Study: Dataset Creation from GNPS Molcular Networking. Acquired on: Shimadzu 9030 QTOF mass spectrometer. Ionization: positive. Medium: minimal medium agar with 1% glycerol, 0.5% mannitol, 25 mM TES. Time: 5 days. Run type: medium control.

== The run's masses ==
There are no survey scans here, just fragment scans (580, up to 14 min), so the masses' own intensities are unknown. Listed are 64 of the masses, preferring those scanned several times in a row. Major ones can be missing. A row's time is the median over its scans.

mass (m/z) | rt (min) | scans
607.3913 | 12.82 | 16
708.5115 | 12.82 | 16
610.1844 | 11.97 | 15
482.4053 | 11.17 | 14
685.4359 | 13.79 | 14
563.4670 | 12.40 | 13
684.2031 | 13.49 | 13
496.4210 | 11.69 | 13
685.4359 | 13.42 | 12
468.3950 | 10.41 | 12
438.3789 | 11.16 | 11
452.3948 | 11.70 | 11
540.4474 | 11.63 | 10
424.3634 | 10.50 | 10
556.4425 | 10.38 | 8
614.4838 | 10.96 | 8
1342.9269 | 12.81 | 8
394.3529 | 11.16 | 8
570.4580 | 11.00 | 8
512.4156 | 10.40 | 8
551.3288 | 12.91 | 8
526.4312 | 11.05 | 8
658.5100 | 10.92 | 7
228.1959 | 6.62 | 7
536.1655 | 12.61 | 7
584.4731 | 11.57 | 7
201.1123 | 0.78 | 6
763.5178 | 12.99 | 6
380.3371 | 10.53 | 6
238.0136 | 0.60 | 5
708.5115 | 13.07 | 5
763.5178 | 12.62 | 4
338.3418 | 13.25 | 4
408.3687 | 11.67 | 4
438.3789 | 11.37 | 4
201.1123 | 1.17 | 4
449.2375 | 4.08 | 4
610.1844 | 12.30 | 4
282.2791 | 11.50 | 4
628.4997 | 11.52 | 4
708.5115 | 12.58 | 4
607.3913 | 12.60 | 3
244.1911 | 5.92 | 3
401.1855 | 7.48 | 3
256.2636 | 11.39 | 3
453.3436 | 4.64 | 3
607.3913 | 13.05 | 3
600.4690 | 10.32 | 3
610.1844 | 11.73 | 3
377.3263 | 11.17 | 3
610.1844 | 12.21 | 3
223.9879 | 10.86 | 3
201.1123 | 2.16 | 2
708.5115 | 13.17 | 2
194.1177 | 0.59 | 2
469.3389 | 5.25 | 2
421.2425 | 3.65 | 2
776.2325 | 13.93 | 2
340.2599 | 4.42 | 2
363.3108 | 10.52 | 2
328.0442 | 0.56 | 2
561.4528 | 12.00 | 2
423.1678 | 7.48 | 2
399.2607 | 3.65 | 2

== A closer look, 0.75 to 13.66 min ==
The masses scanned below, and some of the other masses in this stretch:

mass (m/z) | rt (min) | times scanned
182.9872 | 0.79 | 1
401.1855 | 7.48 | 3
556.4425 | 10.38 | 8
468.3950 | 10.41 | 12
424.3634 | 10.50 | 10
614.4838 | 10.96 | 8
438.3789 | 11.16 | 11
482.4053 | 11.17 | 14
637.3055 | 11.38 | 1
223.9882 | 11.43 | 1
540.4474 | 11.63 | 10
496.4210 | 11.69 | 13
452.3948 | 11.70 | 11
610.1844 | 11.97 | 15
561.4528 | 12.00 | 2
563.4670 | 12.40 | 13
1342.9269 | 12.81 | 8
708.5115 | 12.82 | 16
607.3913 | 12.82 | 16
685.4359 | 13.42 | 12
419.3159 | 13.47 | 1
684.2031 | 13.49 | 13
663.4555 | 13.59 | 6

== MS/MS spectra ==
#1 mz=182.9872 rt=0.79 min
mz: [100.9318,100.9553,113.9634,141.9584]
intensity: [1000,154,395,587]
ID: Tentative composition C9H4NaOS+. Some main peaks are unassigned, so the spectrum may be mixed.

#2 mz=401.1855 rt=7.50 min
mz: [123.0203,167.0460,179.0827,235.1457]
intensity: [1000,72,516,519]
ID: Probably not a sample metabolite as such: calcium adduct ion, CaC18H33O7+.

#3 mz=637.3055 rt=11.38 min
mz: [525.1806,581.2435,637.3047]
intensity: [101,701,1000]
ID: Losses from the precursor: C4H8 to 581.2435. Formula candidates: C29H49O15+ 0.50. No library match.

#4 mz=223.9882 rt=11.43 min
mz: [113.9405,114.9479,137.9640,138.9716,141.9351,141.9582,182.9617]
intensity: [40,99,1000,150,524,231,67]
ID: Reads as inorganic or metal-containing ion.

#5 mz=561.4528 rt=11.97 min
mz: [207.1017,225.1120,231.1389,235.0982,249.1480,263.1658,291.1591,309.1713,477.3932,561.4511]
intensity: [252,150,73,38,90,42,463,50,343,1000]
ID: C35H61O5+; most likely C35H60O5 as [M+H]+. No structure assigned.
Fragment ions: 561.4511 = C35H61O5+ (precursor); 477.3932 = C30H53O4+ loss of C5H8O; 291.1591 = C17H23O4+; 249.1480 = C15H21O3+; 225.1120 = C12H17O4+; 207.1017 = C12H15O3+

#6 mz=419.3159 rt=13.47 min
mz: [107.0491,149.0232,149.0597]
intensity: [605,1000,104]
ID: [M+H]+ of C26H42O4; probably Diisononyl phthalate, CC(C)CCCCCCOC(=O)c1ccccc1C(=O)OCCCCCCC(C)C or a near isomer.
Fragment ions: 149.0597 = C9H9O2+; 149.0232 = C8H5O3+; 107.0491 = C7H7O+
Structure candidates for C26H42O4 [M+H]+, most likely first: Diisononyl phthalate, CC(C)CCCCCCOC(=O)c1ccccc1C(=O)OCCCCCCC(C)C (0.35); Octyl decyl phthalate, CCCCCCCCCCOC(=O)c1ccccc1C(=O)OCCCCCCCC (0.07); Dinonyl phthalate, CCCCCCCCCOC(=O)c1ccccc1C(=O)OCCCCCCCCC (0.06); 2-octadecoxycarbonylbenzoic acid, CCCCCCCCCCCCCCCCCCOC(=O)c1ccccc1C(=O)O (0.04); other (0.48)

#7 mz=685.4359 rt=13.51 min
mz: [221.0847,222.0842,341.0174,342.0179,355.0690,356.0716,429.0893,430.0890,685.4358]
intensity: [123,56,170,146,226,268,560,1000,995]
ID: Reads as siloxane background ion.

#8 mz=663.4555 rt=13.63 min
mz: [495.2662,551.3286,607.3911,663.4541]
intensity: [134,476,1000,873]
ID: [M+H]+ of C42H63O4P, probably Tris(2,4-di-tert-butylphenyl)phosphate, CC(C)(C)c1ccc(OP(=O)(Oc2ccc(C(C)(C)C)cc2C(C)(C)C)Oc2ccc(C(C)(C)C)cc2C(C)(C)C)c(C(C)(C)C)c1.
Fragment ions: 663.4541 = C42H64O4P+ (precursor); 607.3911 = C38H56O4P+ loss of C4H8; 551.3286 = C34H48O4P+ loss of C8H16; 495.2662 = C30H40O4P+ loss of C12H24
Structure candidates for C42H63O4P [M+H]+, most likely first: Tris(2,4-di-tert-butylphenyl)phosphate, CC(C)(C)c1ccc(OP(=O)(Oc2ccc(C(C)(C)C)cc2C(C)(C)C)Oc2ccc(C(C)(C)C)cc2C(C)(C)C)c(C(C)(C)C)c1 (0.78); other (0.22)

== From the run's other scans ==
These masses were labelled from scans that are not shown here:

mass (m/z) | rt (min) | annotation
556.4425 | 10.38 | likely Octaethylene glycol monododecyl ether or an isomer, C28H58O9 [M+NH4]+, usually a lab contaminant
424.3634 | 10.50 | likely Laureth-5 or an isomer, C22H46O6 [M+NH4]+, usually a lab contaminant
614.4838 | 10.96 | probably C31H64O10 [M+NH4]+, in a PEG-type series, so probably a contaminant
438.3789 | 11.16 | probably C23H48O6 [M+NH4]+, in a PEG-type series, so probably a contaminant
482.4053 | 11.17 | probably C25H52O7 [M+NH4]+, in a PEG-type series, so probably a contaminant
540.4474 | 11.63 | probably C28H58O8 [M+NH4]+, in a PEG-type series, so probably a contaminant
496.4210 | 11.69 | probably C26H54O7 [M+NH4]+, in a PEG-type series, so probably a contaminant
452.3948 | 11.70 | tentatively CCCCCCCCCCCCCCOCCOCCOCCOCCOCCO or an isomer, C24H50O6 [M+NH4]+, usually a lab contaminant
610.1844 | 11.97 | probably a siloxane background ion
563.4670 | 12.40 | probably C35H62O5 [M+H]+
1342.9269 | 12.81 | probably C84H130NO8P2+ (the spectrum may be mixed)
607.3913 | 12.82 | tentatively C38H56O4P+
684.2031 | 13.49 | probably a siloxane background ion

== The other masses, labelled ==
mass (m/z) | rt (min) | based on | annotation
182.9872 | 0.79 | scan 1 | tentatively C9H4NaOS+ (the spectrum may be mixed)
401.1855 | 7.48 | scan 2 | probably a calcium adduct ion
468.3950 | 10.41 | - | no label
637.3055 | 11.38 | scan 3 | no label
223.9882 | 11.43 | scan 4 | probably an inorganic or metal-containing ion
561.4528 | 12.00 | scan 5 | probably C35H60O5 [M+H]+
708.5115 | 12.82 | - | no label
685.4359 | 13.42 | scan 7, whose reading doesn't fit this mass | no label
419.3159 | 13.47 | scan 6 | likely Diisononyl phthalate or an isomer, C26H42O4 [M+H]+, usually a lab contaminant
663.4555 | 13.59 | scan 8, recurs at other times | likely Tris(2,4-di-tert-butylphenyl)phosphate, C42H63O4P [M+H]+, usually a lab contaminant (perhaps background, or a peak's tail)